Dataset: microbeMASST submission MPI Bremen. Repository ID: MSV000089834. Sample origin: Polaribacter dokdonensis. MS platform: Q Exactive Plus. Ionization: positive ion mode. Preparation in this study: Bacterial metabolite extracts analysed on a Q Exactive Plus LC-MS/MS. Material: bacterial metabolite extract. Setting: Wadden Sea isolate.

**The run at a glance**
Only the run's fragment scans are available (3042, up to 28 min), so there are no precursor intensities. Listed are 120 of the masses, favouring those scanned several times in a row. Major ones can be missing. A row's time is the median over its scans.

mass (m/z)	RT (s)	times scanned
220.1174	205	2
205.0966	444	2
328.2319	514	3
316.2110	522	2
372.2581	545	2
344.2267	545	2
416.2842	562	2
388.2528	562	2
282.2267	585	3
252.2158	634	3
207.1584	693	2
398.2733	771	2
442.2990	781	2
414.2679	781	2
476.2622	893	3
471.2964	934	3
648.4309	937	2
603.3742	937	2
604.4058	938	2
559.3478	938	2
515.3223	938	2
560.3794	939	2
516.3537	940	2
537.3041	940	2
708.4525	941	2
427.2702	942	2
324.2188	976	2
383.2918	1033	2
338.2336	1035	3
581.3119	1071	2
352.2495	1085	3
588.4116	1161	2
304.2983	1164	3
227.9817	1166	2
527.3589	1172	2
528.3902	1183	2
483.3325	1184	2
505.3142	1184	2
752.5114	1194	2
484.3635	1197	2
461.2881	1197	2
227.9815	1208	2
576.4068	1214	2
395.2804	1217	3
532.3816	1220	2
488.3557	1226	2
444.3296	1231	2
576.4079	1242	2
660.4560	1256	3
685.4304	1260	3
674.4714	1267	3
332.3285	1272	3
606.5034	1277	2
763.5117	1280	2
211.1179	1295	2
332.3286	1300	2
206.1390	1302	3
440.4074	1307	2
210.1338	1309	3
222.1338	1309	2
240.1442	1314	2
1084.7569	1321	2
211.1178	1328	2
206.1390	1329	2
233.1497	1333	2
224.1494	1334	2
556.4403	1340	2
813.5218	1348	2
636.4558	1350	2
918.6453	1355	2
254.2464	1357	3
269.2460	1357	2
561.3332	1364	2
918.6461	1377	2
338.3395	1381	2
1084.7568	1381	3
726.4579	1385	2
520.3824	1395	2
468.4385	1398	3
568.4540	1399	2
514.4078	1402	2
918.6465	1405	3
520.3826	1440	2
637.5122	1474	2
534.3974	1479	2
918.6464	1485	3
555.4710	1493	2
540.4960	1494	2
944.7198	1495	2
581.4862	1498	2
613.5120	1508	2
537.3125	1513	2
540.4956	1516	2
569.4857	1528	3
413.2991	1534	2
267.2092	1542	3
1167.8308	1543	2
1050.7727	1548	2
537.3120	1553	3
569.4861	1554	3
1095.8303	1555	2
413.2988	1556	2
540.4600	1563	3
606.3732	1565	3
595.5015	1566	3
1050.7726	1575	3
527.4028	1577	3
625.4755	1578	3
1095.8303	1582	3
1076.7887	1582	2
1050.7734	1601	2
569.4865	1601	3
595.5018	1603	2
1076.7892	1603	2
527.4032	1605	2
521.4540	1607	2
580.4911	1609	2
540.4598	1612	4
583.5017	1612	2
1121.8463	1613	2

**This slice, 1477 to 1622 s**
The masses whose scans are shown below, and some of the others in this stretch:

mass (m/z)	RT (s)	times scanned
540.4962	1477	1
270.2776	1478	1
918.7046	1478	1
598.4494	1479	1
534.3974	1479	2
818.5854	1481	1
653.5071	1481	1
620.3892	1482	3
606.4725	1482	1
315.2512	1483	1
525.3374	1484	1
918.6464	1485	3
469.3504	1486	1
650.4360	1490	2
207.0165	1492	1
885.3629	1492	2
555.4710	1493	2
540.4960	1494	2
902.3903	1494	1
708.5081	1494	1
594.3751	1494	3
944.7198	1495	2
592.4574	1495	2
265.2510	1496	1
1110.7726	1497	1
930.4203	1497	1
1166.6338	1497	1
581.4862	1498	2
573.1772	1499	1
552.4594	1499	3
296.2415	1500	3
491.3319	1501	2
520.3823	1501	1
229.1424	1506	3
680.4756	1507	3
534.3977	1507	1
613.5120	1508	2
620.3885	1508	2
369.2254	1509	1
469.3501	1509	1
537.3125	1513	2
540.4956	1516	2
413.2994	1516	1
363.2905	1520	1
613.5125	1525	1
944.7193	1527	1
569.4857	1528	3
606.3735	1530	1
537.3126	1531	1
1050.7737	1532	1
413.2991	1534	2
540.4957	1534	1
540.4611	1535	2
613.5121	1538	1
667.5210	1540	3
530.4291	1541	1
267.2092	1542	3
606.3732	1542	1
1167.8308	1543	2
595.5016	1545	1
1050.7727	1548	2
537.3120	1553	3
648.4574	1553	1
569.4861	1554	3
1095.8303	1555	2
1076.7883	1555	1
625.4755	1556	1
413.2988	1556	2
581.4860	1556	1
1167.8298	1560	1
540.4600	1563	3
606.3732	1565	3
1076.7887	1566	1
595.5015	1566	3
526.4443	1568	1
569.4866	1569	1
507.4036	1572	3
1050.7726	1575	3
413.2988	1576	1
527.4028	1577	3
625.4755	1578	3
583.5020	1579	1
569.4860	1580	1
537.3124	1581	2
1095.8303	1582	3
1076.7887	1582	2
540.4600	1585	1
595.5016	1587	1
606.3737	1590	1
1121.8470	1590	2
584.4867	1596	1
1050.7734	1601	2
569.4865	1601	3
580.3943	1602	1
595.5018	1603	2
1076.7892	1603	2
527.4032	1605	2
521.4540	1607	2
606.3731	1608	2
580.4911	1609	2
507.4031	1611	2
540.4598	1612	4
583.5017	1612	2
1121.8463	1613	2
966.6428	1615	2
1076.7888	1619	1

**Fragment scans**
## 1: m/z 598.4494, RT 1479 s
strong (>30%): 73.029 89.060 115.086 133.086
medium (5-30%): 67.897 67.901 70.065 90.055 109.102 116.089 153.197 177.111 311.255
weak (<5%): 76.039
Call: Tentative composition C30H64NO10+. This spectrum alone may not be enough to confirm it.
Peak formulas, by exact mass:
- 73.029 = C3H5O2+
- 89.060 = C4H9O2+
- 109.102 = C8H13+
- 133.086 = C6H13O3+
- 177.111 = C8H17O4+

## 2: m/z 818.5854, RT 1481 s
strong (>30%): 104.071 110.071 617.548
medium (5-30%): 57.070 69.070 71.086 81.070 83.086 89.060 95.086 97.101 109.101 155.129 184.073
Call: Low-mass fragments fit 155.129 C7H15N4+, 110.071 C5H8N3+, 109.101 C8H13+, 104.071 C4H10NO2+, 97.101 C7H13+, 95.086 C7H11+, 89.060 C4H9O2+, 83.086 C6H11+, 81.070 C6H9+, 71.086 C5H11+, 69.070 C5H9+, 57.070 C4H9+. Commonly read as 110.071 (histidine immonium), 89.060 (polyethylene glycol unit), though other structures fit.

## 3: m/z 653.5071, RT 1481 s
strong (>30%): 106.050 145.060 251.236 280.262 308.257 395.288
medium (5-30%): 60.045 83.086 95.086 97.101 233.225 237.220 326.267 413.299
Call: Tentatively CCCCCC=CCCCCCCCC(=O)OC(CCCCCCCC)CCCCCCCC(=O)NCC(=O)NC(CO)C(=O)O or a related isomer (C37H68N2O7, [M+H]+).
Peak formulas, by exact mass:
- 60.045 = C2H6NO+
- 83.086 = C6H11+
- 95.086 = C7H11+
- 97.101 = C7H13+
- 106.050 = C3H8NO3+
- 145.060 = C5H9N2O3+
- 233.225 = C17H29+
- 251.236 = C17H31O+
- 280.262 = C18H34NO+
- 308.257 = C19H34NO2+
- 395.288 = C22H39N2O4+
- 413.299 = C22H41N2O5+

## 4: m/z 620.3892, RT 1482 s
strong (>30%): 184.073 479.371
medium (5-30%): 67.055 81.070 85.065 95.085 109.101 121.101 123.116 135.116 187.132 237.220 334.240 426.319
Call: The ion is C31H59NO9P+.
Peak formulas, by exact mass:
- 67.055 = C5H7+
- 81.070 = C6H9+
- 85.065 = C5H9O+
- 95.085 = C7H11+
- 109.101 = C8H13+
- 121.101 = C9H13+
- 123.116 = C9H15+
- 135.116 = C10H15+
- 184.073 = C5H15NO4P+
- 187.132 = C10H19O3+
- 237.220 = C16H29O+
- 426.319 = C24H44NO5+
- 479.371 = C29H51O5+

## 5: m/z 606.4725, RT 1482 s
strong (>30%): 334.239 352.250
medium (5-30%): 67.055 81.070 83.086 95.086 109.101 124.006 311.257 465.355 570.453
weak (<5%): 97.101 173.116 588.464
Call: Ion C33H68NO6S+, likely [M+H]+ of C33H67NO6S; structure open. Likely class: Fatty Acyls.
Peak formulas, by exact mass:
- 67.055 = C5H7+
- 81.070 = C6H9+
- 83.086 = C6H11+
- 95.086 = C7H11+
- 97.101 = C7H13+
- 109.101 = C8H13+
- 124.006 = C2H6NO3S+
- 173.116 = C9H17O3+
- 311.257 = C19H35O3+
- 334.239 = C17H36NO3S+
- 570.453 = C33H64NO4S+ loss of 2 H2O
- 588.464 = C33H66NO5S+ loss of H2O
Ranked candidates for C33H67NO6S [M+H]+:
- CC(C)CCCCCCCCCCCC(O)C(=O)NC(CS(=O)(=O)O)C(O)CCCCCCCCCCCC(C)C (in silico) (7%)
- CCCCCCCCCCCCCCC(O)C(=O)NC(CS(=O)(=O)O)C(O)CCCCCCCCCCCCCC (4%)
- something else (89%)

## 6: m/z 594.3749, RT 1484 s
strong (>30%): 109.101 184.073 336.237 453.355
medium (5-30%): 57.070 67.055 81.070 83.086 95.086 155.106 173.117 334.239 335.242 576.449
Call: Tentative composition C29H57NO9P+.
Peak formulas, by exact mass:
- 57.070 = C4H9+
- 67.055 = C5H7+
- 81.070 = C6H9+
- 83.086 = C6H11+
- 95.086 = C7H11+
- 109.101 = C8H13+
- 155.106 = C9H15O2+
- 173.117 = C9H17O3+
- 184.073 = C5H15NO4P+
- 335.242 = C17H35O6+
- 336.237 = C16H34NO6+
- 453.355 = C27H49O5+

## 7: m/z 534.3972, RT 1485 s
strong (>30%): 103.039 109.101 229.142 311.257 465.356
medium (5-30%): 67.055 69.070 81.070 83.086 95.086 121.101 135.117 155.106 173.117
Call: Tentative composition C28H56NO8+.
Peak formulas, by exact mass:
- 67.055 = C5H7+
- 69.070 = C5H9+
- 81.070 = C6H9+
- 83.086 = C6H11+
- 95.086 = C7H11+
- 103.039 = C4H7O3+
- 109.101 = C8H13+
- 121.101 = C9H13+
- 135.117 = C10H15+
- 155.106 = C9H15O2+
- 173.117 = C9H17O3+
- 229.142 = C12H21O4+
- 311.257 = C19H35O3+

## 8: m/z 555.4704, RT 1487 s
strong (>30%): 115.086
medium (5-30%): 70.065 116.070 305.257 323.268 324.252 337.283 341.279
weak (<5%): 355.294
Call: Ion C32H63N2O5+, likely [M+H]+ of C32H62N2O5; structure open. Likely class: Carboxylic acids and derivatives.
Peak formulas, by exact mass:
- 70.065 = C4H8N+
- 115.086 = C5H11N2O+
- 116.070 = C5H10NO2+
- 305.257 = C19H33N2O+
- 323.268 = C19H35N2O2+
- 324.252 = C19H34NO3+
- 337.283 = C20H37N2O2+
- 341.279 = C19H37N2O3+
- 355.294 = C20H39N2O3+
Ranked candidates for C32H62N2O5 [M+H]+:
- CCCCCCCCCCCCC(=O)OC(CCCCCC)CCCCCCC(=O)NC(CCCN)C(=O)O (11%)
- 5-amino-2-(8-dodecanoyloxypentadecanoylamino)pentanoic acid, CCCCCCCCCCCC(=O)OC(CCCCCCC)CCCCCCC(=O)NC(CCCN)C(=O)O (8%)
- something else (81%)

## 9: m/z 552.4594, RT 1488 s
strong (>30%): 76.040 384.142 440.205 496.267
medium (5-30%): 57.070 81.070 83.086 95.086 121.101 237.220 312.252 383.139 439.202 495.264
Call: The ion is C33H62NO5+. Much of the strong signal is not assigned to this ion.

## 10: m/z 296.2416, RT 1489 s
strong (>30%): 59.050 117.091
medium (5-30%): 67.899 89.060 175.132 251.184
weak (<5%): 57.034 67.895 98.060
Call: Ion C14H34NO5+, likely [M+NH4]+ of C14H30O5; structure open.
Peak formulas, by exact mass:
- 57.034 = C3H5O+
- 59.050 = C3H7O+
- 89.060 = C4H9O2+
- 117.091 = C6H13O2+
- 251.184 = C12H27O5+ loss of C2H7N
Ranked candidates for C14H30O5 [M+NH4]+:
- CCOCC(C)OCC(C)OCC(C)OCC(C)O (27%)
- 2-[2-[2-(2-ethoxypropoxy)propoxy]propoxy]propan-1-ol, CCOC(C)COC(C)COC(C)COC(C)CO (8%)
- CCOCCCOCCCOCCCOCCCO (in silico) (3%)
- something else (62%)

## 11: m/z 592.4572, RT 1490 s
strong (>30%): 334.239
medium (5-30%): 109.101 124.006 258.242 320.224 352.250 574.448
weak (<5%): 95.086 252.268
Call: Tentatively CC(C)CCCCCCCCCCCC(O)C(CS(=O)(=O)O)NC(=O)C(O)CCCCCCCCCCC(C)C or a related isomer (C32H65NO6S, [M+H]+). Likely class: Fatty Acyls.
Peak formulas, by exact mass:
- 95.086 = C7H11+
- 109.101 = C8H13+
- 124.006 = C2H6NO3S+
- 252.268 = C17H34N+
- 258.242 = C15H32NO2+
- 320.224 = C16H34NO3S+
- 334.239 = C17H36NO3S+
- 352.250 = C17H38NO4S+
- 574.448 = C32H64NO5S+ loss of H2O
Ranked candidates for C32H65NO6S [M+H]+:
- CC(C)CCCCCCCCCCCC(O)C(CS(=O)(=O)O)NC(=O)C(O)CCCCCCCCCCC(C)C (35%)
- CCCCCCCCCCCCCCC(O)C(CS(=O)(=O)O)NC(=O)C(O)CCCCCCCCCCCCC (12%)
- something else (53%)

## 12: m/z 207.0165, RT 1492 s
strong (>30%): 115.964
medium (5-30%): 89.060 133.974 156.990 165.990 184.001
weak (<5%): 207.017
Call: Likely inorganic or metal-containing ion.

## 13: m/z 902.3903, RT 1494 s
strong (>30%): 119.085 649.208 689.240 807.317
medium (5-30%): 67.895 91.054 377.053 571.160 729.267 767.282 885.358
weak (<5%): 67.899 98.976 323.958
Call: Tentative composition C53H62NO8P2+. This ion alone may not settle the call.

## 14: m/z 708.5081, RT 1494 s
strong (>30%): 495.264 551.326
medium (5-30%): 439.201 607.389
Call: Tentative formulas, best first: C44H71NO4P+ 0.10.

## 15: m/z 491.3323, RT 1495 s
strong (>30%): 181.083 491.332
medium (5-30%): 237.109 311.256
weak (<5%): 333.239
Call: Tentative composition C27H48NaO6+.
Peak formulas, by exact mass:
- 181.083 = C8H14NaO3+
- 237.109 = C11H18NaO4+
- 333.239 = C19H34NaO3+
- 491.332 = C27H48NaO6+ precursor

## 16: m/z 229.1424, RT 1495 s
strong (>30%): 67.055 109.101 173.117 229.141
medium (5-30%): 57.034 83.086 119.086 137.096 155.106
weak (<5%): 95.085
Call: Tentative formulas, best first: C12H21O4+ 0.89. Top candidate: [M+H]+ of C12H20O4. If C12H21O4+: peaks explained: 173.117 C9H17O3+, 155.106 C9H15O2+, 137.096 C9H13O+, 119.086 C9H11+, 109.101 C8H13+, 95.085 C7H11+, 83.086 C6H11+, 67.055 C5H7+, 57.034 C3H5O+.

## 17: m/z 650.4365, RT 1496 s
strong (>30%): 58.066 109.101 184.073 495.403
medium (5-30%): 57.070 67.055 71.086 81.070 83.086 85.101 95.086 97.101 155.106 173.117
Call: Tentatively CCCCCCCCCCCCCCCC(=O)OC(COC(=O)CCCCC)COP(=O)(O)OCCNC(=O)CCCCC or a related isomer (C33H64NO9P, [M+H]+).
Peak formulas, by exact mass:
- 57.070 = C4H9+
- 58.066 = C3H8N+
- 67.055 = C5H7+
- 71.086 = C5H11+
- 81.070 = C6H9+
- 83.086 = C6H11+
- 85.101 = C6H13+
- 95.086 = C7H11+
- 97.101 = C7H13+
- 109.101 = C8H13+
- 155.106 = C9H15O2+
- 173.117 = C9H17O3+
- 184.073 = C5H15NO4P+
- 495.403 = C30H55O5+

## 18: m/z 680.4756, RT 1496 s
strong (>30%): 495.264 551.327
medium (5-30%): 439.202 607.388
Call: Tentatively Tris(2,4-di-tert-butylphenyl)phosphate, CC(C)(C)c1ccc(OP(=O)(Oc2ccc(C(C)(C)C)cc2C(C)(C)C)Oc2ccc(C(C)(C)C)cc2C(C)(C)C)c(C(C)(C)C)c1 (C42H63O4P, [M+NH4]+). Likely class: Organic phosphoric acids and derivatives.
Peak formulas, by exact mass:
- 439.202 = C26H32O4P+
- 495.264 = C30H40O4P+
- 551.327 = C34H48O4P+
- 607.388 = C38H56O4P+ loss of C4H11N
Ranked candidates for C42H63O4P [M+NH4]+:
- Tris(2,4-di-tert-butylphenyl)phosphate, CC(C)(C)c1ccc(OP(=O)(Oc2ccc(C(C)(C)C)cc2C(C)(C)C)Oc2ccc(C(C)(C)C)cc2C(C)(C)C)c(C(C)(C)C)c1 (64%)
- something else (36%)

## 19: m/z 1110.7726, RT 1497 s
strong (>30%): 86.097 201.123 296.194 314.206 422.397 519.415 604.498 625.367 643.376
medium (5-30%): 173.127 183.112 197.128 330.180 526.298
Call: Low-mass fragments fit 86.097 C5H12N+. Commonly read as 86.097 (leucine or isoleucine immonium), though other structures fit.

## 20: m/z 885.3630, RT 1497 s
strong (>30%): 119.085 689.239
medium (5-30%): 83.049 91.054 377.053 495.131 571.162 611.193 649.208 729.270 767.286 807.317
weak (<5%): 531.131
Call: Tentatively CC(C)(c1ccccc1)c1ccc(OP2(=O)OCC3(CO2)COP(=O)(Oc2ccc(C(C)(C)c4ccccc4)cc2C(C)(C)c2ccccc2)OC3)c(C(C)(C)c2ccccc2)c1 (C53H58O8P2, [M+H]+).
Peak formulas, by exact mass:
- 83.049 = C5H7O+
- 91.054 = C7H7+
- 119.085 = C9H11+
- 377.053 = C14H19O8P2+
- 495.131 = C23H29O8P2+
- 531.131 = C26H29O8P2+
- 571.162 = C29H33O8P2+
- 611.193 = C32H37O8P2+
- 649.208 = C35H39O8P2+
- 689.239 = C38H43O8P2+
- 729.270 = C41H47O8P2+
- 767.286 = C44H49O8P2+
Ranked candidates for C53H58O8P2 [M+H]+:
- CC(C)(c1ccccc1)c1ccc(OP2(=O)OCC3(CO2)COP(=O)(Oc2ccc(C(C)(C)c4ccccc4)cc2C(C)(C)c2ccccc2)OC3)c(C(C)(C)c2ccccc2)c1 (58%)
- something else (42%)

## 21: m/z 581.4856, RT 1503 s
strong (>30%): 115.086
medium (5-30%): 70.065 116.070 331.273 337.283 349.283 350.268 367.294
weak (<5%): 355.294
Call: Ion C34H65N2O5+, likely [M+H]+ of C34H64N2O5; structure open.
Peak formulas, by exact mass:
- 70.065 = C4H8N+
- 115.086 = C5H11N2O+
- 116.070 = C5H10NO2+
- 337.283 = C20H37N2O2+
- 349.283 = C21H37N2O2+
- 350.268 = C21H36NO3+
- 355.294 = C20H39N2O3+
- 367.294 = C21H39N2O3+
Ranked candidates for C34H64N2O5 [M+H]+:
- CCCCCC=CCCCCCCCC(=O)OC(CCCCCC)CCCCCCC(=O)NC(CCCN)C(=O)O (7%)
- CCCCCCCCCC=CC(CCCCCCC(=O)NC(CCCN)C(=O)O)OC(=O)CCCCCCCCC (5%)
- CCCCCCC=CCCCCCCCC(=O)OC(CCCCCC)CCCCCC(=O)NC(CCCN)C(=O)O (3%)
- CCCCC=CCCCCCCCC(=O)OC(CCCCCCC)CCCCCCC(=O)NC(CCCN)C(=O)O (3%)
- something else (82%)

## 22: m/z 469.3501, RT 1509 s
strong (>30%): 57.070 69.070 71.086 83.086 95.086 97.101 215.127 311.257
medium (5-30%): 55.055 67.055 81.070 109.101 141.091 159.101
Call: Tentative composition C27H49O6+.
Peak formulas, by exact mass:
- 55.055 = C4H7+
- 57.070 = C4H9+
- 67.055 = C5H7+
- 69.070 = C5H9+
- 71.086 = C5H11+
- 81.070 = C6H9+
- 83.086 = C6H11+
- 95.086 = C7H11+
- 97.101 = C7H13+
- 109.101 = C8H13+
- 141.091 = C8H13O2+
- 159.101 = C8H15O3+
- 215.127 = C11H19O4+
- 311.257 = C19H35O3+

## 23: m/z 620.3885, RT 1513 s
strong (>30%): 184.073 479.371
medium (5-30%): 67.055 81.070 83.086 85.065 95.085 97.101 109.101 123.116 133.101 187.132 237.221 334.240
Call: The ion is C31H59NO9P+.
Peak formulas, by exact mass:
- 67.055 = C5H7+
- 81.070 = C6H9+
- 83.086 = C6H11+
- 85.065 = C5H9O+
- 95.085 = C7H11+
- 97.101 = C7H13+
- 109.101 = C8H13+
- 123.116 = C9H15+
- 133.101 = C10H13+
- 184.073 = C5H15NO4P+
- 187.132 = C10H19O3+
- 237.221 = C16H29O+
- 479.371 = C29H51O5+

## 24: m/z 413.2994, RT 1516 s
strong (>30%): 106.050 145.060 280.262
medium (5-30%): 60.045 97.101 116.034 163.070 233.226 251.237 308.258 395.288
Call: The ion is C22H41N2O5+.
Peak formulas, by exact mass:
- 60.045 = C2H6NO+
- 97.101 = C7H13+
- 106.050 = C3H8NO3+
- 116.034 = C4H6NO3+
- 145.060 = C5H9N2O3+
- 163.070 = C5H11N2O4+
- 233.226 = C17H29+
- 251.237 = C17H31O+
- 280.262 = C18H34NO+
- 308.258 = C19H34NO2+

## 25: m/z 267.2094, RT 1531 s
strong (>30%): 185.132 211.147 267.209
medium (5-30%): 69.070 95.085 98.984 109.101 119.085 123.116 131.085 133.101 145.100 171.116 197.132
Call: The ion is C20H27+.
Peak formulas, by exact mass:
- 69.070 = C5H9+
- 95.085 = C7H11+
- 109.101 = C8H13+
- 119.085 = C9H11+
- 123.116 = C9H15+
- 131.085 = C10H11+
- 133.101 = C10H13+
- 145.100 = C11H13+
- 171.116 = C13H15+ loss of C7H12
- 185.132 = C14H17+ loss of C6H10
- 197.132 = C15H17+ loss of C5H10
- 211.147 = C16H19+ loss of C4H8
- 267.209 = C20H27+ precursor

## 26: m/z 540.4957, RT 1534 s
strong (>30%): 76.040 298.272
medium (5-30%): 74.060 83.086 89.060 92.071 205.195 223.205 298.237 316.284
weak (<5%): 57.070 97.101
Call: The ion is C33H66NO4+.

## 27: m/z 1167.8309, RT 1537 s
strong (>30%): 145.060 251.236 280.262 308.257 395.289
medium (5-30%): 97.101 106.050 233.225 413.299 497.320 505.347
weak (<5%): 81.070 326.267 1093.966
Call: Low-mass fragments fit 106.050 C3H8NO3+, 97.101 C7H13+.

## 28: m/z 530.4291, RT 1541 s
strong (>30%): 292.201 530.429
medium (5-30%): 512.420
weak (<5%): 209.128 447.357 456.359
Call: Ion C32H56N3O3+, likely [M+H]+ of C32H55N3O3; structure open.
Peak formulas, by exact mass:
- 209.128 = C11H17N2O2+
- 292.201 = C16H26N3O2+
- 447.357 = C27H47N2O3+ loss of C5H9N
- 456.359 = C28H46N3O2+ loss of C4H10O
- 512.420 = C32H54N3O2+ loss of H2O
- 530.429 = C32H56N3O3+ precursor
Ranked candidates for C32H55N3O3 [M+H]+:
- CCCCCCCCCCCCCCCC(=O)Nc1cc(NC(=O)C(C)(C)C)cc(NC(=O)C(C)(C)C)c1 (in silico) (17%)
- something else (83%)

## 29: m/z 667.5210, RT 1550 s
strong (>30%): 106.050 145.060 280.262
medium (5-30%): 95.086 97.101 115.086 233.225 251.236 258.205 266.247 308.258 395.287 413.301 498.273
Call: Ion C38H71N2O7+, likely [M+H]+ of C38H70N2O7; structure open.
Peak formulas, by exact mass:
- 95.086 = C7H11+
- 97.101 = C7H13+
- 106.050 = C3H8NO3+
- 115.086 = C5H11N2O+
- 145.060 = C5H9N2O3+
- 233.225 = C17H29+
- 251.236 = C17H31O+
- 258.205 = C14H28NO3+
- 266.247 = C17H32NO+
- 280.262 = C18H34NO+
- 308.258 = C19H34NO2+
- 413.301 = C22H41N2O5+
Ranked candidates for C38H70N2O7 [M+H]+:
- CCCCCCC=CCCCCCCCC(=O)OC(CCCCCCCC)CCCCCCCC(=O)NCC(=O)NC(CO)C(=O)O (11%)
- CC(C)CCCCCCCCC=CCCC(=O)OC(CCCCCCCCCCCC(C)C)CC(=O)NCC(=O)NC(CO)C(=O)O (in silico) (3%)
- something else (86%)

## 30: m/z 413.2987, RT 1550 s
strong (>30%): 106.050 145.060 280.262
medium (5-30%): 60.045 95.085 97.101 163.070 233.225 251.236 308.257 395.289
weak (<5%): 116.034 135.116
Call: The ion is C22H41N2O5+.
Peak formulas, by exact mass:
- 60.045 = C2H6NO+
- 95.085 = C7H11+
- 97.101 = C7H13+
- 106.050 = C3H8NO3+
- 116.034 = C4H6NO3+
- 135.116 = C10H15+
- 145.060 = C5H9N2O3+
- 163.070 = C5H11N2O4+
- 233.225 = C17H29+
- 251.236 = C17H31O+
- 280.262 = C18H34NO+
- 395.289 = C22H39N2O4+ loss of H2O

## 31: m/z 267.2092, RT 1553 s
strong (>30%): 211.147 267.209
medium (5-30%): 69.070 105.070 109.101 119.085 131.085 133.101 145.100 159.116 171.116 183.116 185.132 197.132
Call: The ion is C20H27+.
Peak formulas, by exact mass:
- 69.070 = C5H9+
- 105.070 = C8H9+
- 109.101 = C8H13+
- 119.085 = C9H11+
- 131.085 = C10H11+
- 133.101 = C10H13+
- 145.100 = C11H13+
- 159.116 = C12H15+
- 171.116 = C13H15+ loss of C7H12
- 183.116 = C14H15+ loss of C6H12
- 185.132 = C14H17+ loss of C6H10
- 197.132 = C15H17+ loss of C5H10
- 211.147 = C16H19+ loss of C4H8
- 267.209 = C20H27+ precursor

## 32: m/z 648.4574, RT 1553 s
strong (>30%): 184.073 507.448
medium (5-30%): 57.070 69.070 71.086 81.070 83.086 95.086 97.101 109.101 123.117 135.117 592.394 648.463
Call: [M+H]+ of PC 26:1, C34H66NO8P (rule-based lipid annotation).
Peak formulas, by exact mass:
- 57.070 = C4H9+
- 69.070 = C5H9+
- 71.086 = C5H11+
- 81.070 = C6H9+
- 83.086 = C6H11+
- 95.086 = C7H11+
- 97.101 = C7H13+
- 109.101 = C8H13+
- 123.117 = C9H15+
- 135.117 = C10H15+
- 184.073 = C5H15NO4P+
- 592.394 = C30H59NO8P+ loss of C4H8
- 648.463 = C34H67NO8P+ precursor

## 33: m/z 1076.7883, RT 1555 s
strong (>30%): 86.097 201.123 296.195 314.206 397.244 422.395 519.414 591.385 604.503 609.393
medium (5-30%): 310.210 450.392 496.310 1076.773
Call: Low-mass fragments fit 86.097 C5H12N+. Commonly read as 86.097 (leucine or isoleucine immonium), though other structures fit.

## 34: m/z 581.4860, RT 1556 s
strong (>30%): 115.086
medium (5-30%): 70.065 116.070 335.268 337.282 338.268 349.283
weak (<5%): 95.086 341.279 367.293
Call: Ion C34H65N2O5+, likely [M+H]+ of C34H64N2O5; structure open.
Peak formulas, by exact mass:
- 70.065 = C4H8N+
- 95.086 = C7H11+
- 115.086 = C5H11N2O+
- 116.070 = C5H10NO2+
- 335.268 = C20H35N2O2+
- 338.268 = C20H36NO3+
- 341.279 = C19H37N2O3+
- 349.283 = C21H37N2O2+
Ranked candidates for C34H64N2O5 [M+H]+:
- CCCCCC=CCCCCCCCC(=O)OC(CCCCCC)CCCCCCC(=O)NC(CCCN)C(=O)O (7%)
- CCCCCCCCCC=CC(CCCCCCC(=O)NC(CCCN)C(=O)O)OC(=O)CCCCCCCCC (5%)
- CCCCCCC=CCCCCCCCC(=O)OC(CCCCCC)CCCCCC(=O)NC(CCCN)C(=O)O (3%)
- CCCCC=CCCCCCCCC(=O)OC(CCCCCCC)CCCCCCC(=O)NC(CCCN)C(=O)O (3%)
- something else (82%)

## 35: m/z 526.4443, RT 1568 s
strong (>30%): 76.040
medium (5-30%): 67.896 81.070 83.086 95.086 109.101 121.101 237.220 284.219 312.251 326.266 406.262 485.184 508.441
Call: Tentative composition C31H60NO5+.
Peak formulas, by exact mass:
- 76.040 = C2H6NO2+
- 81.070 = C6H9+
- 83.086 = C6H11+
- 95.086 = C7H11+
- 109.101 = C8H13+
- 121.101 = C9H13+
- 237.220 = C16H29O+
Ranked candidates for C31H59NO5 [M+H]+:
- 2-(7-octadecanoyloxyundecanoylamino)acetic acid, CCCCCCCCCCCCCCCCCC(=O)OC(CCCC)CCCCCC(=O)NCC(=O)O (11%)
- 2-(7-hexadecanoyloxytridecanoylamino)acetic acid, CCCCCCCCCCCCCCCC(=O)OC(CCCCCC)CCCCCC(=O)NCC(=O)O (8%)
- 2-(7-heptadecanoyloxydodecanoylamino)acetic acid, CCCCCCCCCCCCCCCCC(=O)OC(CCCCC)CCCCCC(=O)NCC(=O)O (8%)
- 2-(7-nonadecanoyloxydecanoylamino)acetic acid, CCCCCCCCCCCCCCCCCCC(=O)OC(CCC)CCCCCC(=O)NCC(=O)O (5%)
- 2-(9-undecanoyloxyoctadecanoylamino)acetic acid, CCCCCCCCCCC(=O)OC(CCCCCCCCC)CCCCCCCC(=O)NCC(=O)O (5%)
- something else (63%)

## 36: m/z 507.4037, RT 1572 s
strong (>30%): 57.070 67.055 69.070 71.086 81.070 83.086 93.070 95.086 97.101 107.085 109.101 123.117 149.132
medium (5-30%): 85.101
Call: Tentative composition C31H55O5+.
Peak formulas, by exact mass:
- 57.070 = C4H9+
- 67.055 = C5H7+
- 69.070 = C5H9+
- 71.086 = C5H11+
- 81.070 = C6H9+
- 83.086 = C6H11+
- 85.101 = C6H13+
- 93.070 = C7H9+
- 95.086 = C7H11+
- 97.101 = C7H13+
- 107.085 = C8H11+
- 109.101 = C8H13+
- 123.117 = C9H15+
- 149.132 = C11H17+

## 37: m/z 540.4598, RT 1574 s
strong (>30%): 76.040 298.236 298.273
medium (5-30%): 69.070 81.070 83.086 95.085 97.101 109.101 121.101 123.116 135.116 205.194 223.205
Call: The ion is C32H62NO5+.
Peak formulas, by exact mass:
- 69.070 = C5H9+
- 76.040 = C2H6NO2+
- 81.070 = C6H9+
- 83.086 = C6H11+
- 95.085 = C7H11+
- 97.101 = C7H13+
- 109.101 = C8H13+
- 121.101 = C9H13+
- 123.116 = C9H15+
- 135.116 = C10H15+
- 205.194 = C15H25+
- 223.205 = C15H27O+
- 298.236 = C17H32NO3+
- 298.273 = C18H36NO2+

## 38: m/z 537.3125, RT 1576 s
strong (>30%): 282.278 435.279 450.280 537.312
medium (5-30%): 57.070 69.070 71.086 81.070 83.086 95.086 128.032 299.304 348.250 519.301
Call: The ion is C26H46N2NaO8+.
Peak formulas, by exact mass:
- 57.070 = C4H9+
- 69.070 = C5H9+
- 71.086 = C5H11+
- 81.070 = C6H9+
- 83.086 = C6H11+
- 95.086 = C7H11+
- 128.032 = C3H7NNaO3+
- 282.278 = C18H36NO+
- 299.304 = C18H39N2O+
- 348.250 = C19H35NNaO3+
- 537.312 = C26H46N2NaO8+ precursor

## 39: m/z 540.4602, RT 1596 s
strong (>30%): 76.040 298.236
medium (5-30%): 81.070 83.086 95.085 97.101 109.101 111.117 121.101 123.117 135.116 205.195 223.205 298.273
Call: Tentatively CC(C)CCCCCCCCCCCC(=O)OC(CCCCCCCCCC(C)C)CC(=O)NCC(=O)O or a related isomer (C32H61NO5, [M+H]+). Likely class: Carboxylic acids and derivatives.
Peak formulas, by exact mass:
- 76.040 = C2H6NO2+
- 81.070 = C6H9+
- 83.086 = C6H11+
- 95.085 = C7H11+
- 97.101 = C7H13+
- 109.101 = C8H13+
- 111.117 = C8H15+
- 121.101 = C9H13+
- 123.117 = C9H15+
- 135.116 = C10H15+
- 205.195 = C15H25+
- 223.205 = C15H27O+
- 298.236 = C17H32NO3+
- 298.273 = C18H36NO2+
Ranked candidates for C32H61NO5 [M+H]+:
- CC(C)CCCCCCCCCCCC(=O)OC(CCCCCCCCCC(C)C)CC(=O)NCC(=O)O (25%)
- 2-(8-pentadecanoyloxypentadecanoylamino)acetic acid, CCCCCCCCCCCCCCC(=O)OC(CCCCCCC)CCCCCCC(=O)NCC(=O)O (7%)
- something else (68%)

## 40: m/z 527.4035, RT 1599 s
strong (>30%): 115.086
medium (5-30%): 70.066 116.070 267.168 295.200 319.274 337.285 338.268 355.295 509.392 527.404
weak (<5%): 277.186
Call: Ion C29H55N2O6+, likely [M+H]+ of C29H54N2O6; structure open.
Peak formulas, by exact mass:
- 70.066 = C4H8N+
- 115.086 = C5H11N2O+
- 116.070 = C5H10NO2+
- 319.274 = C20H35N2O+
- 337.285 = C20H37N2O2+
- 338.268 = C20H36NO3+
- 355.295 = C20H39N2O3+
- 527.404 = C29H55N2O6+ precursor

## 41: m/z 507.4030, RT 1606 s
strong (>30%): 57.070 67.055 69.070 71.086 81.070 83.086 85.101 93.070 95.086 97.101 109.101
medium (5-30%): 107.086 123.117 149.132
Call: Tentative composition C31H55O5+.
Peak formulas, by exact mass:
- 57.070 = C4H9+
- 67.055 = C5H7+
- 69.070 = C5H9+
- 71.086 = C5H11+
- 81.070 = C6H9+
- 83.086 = C6H11+
- 85.101 = C6H13+
- 93.070 = C7H9+
- 95.086 = C7H11+
- 97.101 = C7H13+
- 107.086 = C8H11+
- 109.101 = C8H13+
- 123.117 = C9H15+
- 149.132 = C11H17+

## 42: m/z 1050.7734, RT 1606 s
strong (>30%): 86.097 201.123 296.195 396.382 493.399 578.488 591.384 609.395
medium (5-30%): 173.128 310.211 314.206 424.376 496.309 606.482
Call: Low-mass fragments fit 173.128 C8H17N2O2+, 86.097 C5H12N+. Commonly read as 86.097 (leucine or isoleucine immonium), though other structures fit.

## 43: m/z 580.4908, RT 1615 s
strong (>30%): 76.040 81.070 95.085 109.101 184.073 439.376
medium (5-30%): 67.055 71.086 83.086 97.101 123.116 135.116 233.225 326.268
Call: Precursor ion composition C35H66NO5+; no structure assigned.
Peak formulas, by exact mass:
- 67.055 = C5H7+
- 71.086 = C5H11+
- 81.070 = C6H9+
- 83.086 = C6H11+
- 95.085 = C7H11+
- 97.101 = C7H13+
- 109.101 = C8H13+
- 123.116 = C9H15+
- 135.116 = C10H15+
- 326.268 = C19H36NO3+
- 439.376 = C27H51O4+

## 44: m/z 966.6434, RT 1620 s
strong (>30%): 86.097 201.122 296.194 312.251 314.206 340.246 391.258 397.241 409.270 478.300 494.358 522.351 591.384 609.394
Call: Low-mass fragments fit 86.097 C5H12N+. Commonly read as 86.097 (leucine or isoleucine immonium), though other structures fit.

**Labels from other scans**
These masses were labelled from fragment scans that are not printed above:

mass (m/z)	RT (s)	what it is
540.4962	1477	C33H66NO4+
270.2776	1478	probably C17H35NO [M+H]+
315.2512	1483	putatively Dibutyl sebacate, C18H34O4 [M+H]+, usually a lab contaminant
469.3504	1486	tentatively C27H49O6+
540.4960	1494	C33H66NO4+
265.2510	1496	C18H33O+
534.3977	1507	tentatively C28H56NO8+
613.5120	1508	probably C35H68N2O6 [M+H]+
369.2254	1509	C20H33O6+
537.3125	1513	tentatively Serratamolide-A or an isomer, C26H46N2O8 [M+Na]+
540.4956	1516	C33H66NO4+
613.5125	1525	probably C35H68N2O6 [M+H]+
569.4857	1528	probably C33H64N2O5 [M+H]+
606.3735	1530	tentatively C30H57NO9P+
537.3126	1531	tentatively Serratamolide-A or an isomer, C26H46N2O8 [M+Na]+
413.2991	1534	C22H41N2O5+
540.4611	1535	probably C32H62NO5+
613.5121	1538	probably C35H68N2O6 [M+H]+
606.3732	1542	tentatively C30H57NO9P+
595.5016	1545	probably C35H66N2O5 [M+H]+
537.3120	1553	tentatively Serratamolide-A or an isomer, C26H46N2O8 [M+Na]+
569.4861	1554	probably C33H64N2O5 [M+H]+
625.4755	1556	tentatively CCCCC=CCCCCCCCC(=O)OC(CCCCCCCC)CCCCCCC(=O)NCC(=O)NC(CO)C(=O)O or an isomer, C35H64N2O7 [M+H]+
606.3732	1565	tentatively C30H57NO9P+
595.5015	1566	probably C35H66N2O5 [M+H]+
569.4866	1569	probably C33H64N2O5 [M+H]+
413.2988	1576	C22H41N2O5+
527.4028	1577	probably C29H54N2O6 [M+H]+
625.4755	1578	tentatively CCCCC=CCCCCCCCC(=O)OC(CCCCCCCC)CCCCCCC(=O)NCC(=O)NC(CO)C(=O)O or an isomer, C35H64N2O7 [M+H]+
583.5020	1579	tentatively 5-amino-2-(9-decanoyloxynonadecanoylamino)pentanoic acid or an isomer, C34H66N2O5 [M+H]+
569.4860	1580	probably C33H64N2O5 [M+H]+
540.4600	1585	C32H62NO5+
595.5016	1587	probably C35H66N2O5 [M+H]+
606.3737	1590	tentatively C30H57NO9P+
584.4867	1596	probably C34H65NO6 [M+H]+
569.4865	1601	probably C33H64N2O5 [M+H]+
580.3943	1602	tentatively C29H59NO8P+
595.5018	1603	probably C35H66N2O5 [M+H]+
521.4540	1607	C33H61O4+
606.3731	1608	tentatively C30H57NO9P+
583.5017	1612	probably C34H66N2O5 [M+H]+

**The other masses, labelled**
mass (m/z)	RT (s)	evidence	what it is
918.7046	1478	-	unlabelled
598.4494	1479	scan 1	tentatively C30H64NO10+
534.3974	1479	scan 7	tentatively C28H56NO8+
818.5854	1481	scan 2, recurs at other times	unlabelled (perhaps background, or a peak's tail)
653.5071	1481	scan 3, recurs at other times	tentatively CCCCCC=CCCCCCCCC(=O)OC(CCCCCCCC)CCCCCCCC(=O)NCC(=O)NC(CO)C(=O)O or an isomer, C37H68N2O7 [M+H]+ (perhaps background, or a peak's tail)
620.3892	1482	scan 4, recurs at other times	C31H59NO9P+ (perhaps background, or a peak's tail)
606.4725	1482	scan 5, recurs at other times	probably C33H67NO6S [M+H]+ (perhaps background, or a peak's tail)
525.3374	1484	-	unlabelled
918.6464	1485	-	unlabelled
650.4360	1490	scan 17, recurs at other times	tentatively CCCCCCCCCCCCCCCC(=O)OC(COC(=O)CCCCC)COP(=O)(O)OCCNC(=O)CCCCC or an isomer, C33H64NO9P [M+H]+ (perhaps background, or a peak's tail)
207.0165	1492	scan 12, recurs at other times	probably an inorganic or metal-containing ion (perhaps background, or a peak's tail)
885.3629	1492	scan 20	tentatively CC(C)(c1ccccc1)c1ccc(OP2(=O)OCC3(CO2)COP(=O)(Oc2ccc(C(C)(C)c4ccccc4)cc2C(C)(C)c2ccccc2)OC3)c(C(C)(C)c2ccccc2)c1, C53H58O8P2 [M+H]+, usually a lab contaminant
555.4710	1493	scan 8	probably C32H62N2O5 [M+H]+
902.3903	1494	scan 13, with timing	probably [M+NH4]+ of the molecule that gives 885.3629 (C53H58O8P2), usually a lab contaminant
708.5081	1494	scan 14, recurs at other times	unlabelled (perhaps background, or a peak's tail)
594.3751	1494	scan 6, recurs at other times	tentatively C29H57NO9P+ (perhaps background, or a peak's tail)
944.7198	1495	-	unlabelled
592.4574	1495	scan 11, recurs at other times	tentatively CC(C)CCCCCCCCCCCC(O)C(CS(=O)(=O)O)NC(=O)C(O)CCCCCCCCCCC(C)C or an isomer, C32H65NO6S [M+H]+ (perhaps background, or a peak's tail)
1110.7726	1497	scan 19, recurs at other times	unlabelled (perhaps background, or a peak's tail)
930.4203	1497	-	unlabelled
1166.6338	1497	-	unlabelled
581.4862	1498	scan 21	probably C34H64N2O5 [M+H]+
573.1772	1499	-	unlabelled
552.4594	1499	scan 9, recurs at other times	probably C33H62NO5+ (the spectrum may be mixed) (perhaps background, or a peak's tail)
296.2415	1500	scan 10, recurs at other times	probably C14H30O5 [M+NH4]+ (perhaps background, or a peak's tail)
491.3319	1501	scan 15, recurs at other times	tentatively C27H48NaO6+ (perhaps background, or a peak's tail)
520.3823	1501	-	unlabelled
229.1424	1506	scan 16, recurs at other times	unlabelled (perhaps background, or a peak's tail)
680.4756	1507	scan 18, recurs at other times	tentatively Tris(2,4-di-tert-butylphenyl)phosphate, C42H63O4P [M+NH4]+, usually a lab contaminant (perhaps background, or a peak's tail)
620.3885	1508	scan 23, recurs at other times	C31H59NO9P+ (perhaps background, or a peak's tail)
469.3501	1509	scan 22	tentatively C27H49O6+
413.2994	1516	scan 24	C22H41N2O5+
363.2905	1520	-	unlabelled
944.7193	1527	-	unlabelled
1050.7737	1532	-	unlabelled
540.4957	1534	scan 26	probably C33H66NO4+
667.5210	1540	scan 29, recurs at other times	probably C38H70N2O7 [M+H]+ (perhaps background, or a peak's tail)
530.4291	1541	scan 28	probably C32H55N3O3 [M+H]+
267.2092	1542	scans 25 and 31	C20H27+
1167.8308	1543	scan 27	unlabelled
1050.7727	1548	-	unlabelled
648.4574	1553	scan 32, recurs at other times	PC 26:1, C34H66NO8P [M+H]+ (perhaps background, or a peak's tail)
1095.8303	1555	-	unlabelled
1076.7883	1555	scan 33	unlabelled
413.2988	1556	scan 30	C22H41N2O5+
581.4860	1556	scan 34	probably C34H64N2O5 [M+H]+
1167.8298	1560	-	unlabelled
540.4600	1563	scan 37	C32H62NO5+
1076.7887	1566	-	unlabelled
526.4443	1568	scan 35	tentatively C31H60NO5+
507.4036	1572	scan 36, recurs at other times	tentatively C31H55O5+ (perhaps background, or a peak's tail)
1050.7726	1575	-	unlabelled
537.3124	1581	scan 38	C26H46N2NaO8+
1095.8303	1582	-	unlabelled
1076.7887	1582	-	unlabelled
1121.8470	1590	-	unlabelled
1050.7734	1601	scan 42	unlabelled
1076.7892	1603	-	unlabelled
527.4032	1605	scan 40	probably C29H54N2O6 [M+H]+
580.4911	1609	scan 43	C35H66NO5+
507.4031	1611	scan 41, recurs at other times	tentatively C31H55O5+ (perhaps background, or a peak's tail)
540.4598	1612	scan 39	tentatively CC(C)CCCCCCCCCCCC(=O)OC(CCCCCCCCCC(C)C)CC(=O)NCC(=O)O or an isomer, C32H61NO5 [M+H]+
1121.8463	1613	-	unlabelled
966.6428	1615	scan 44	unlabelled
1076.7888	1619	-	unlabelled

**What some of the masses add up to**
- At 1492 s, 2 masses probably come from one molecule, tentatively CC(C)(c1ccccc1)c1ccc(OP2(=O)OCC3(CO2)COP(=O)(Oc2ccc(C(C)(C)c4ccccc4)cc2C(C)(C)c2ccccc2)OC3)c(C(C)(C)c2ccccc2)c1 (C53H58O8P2), usually a lab contaminant: 885.3629 [M+H]+ and 902.3903 [M+NH4]+.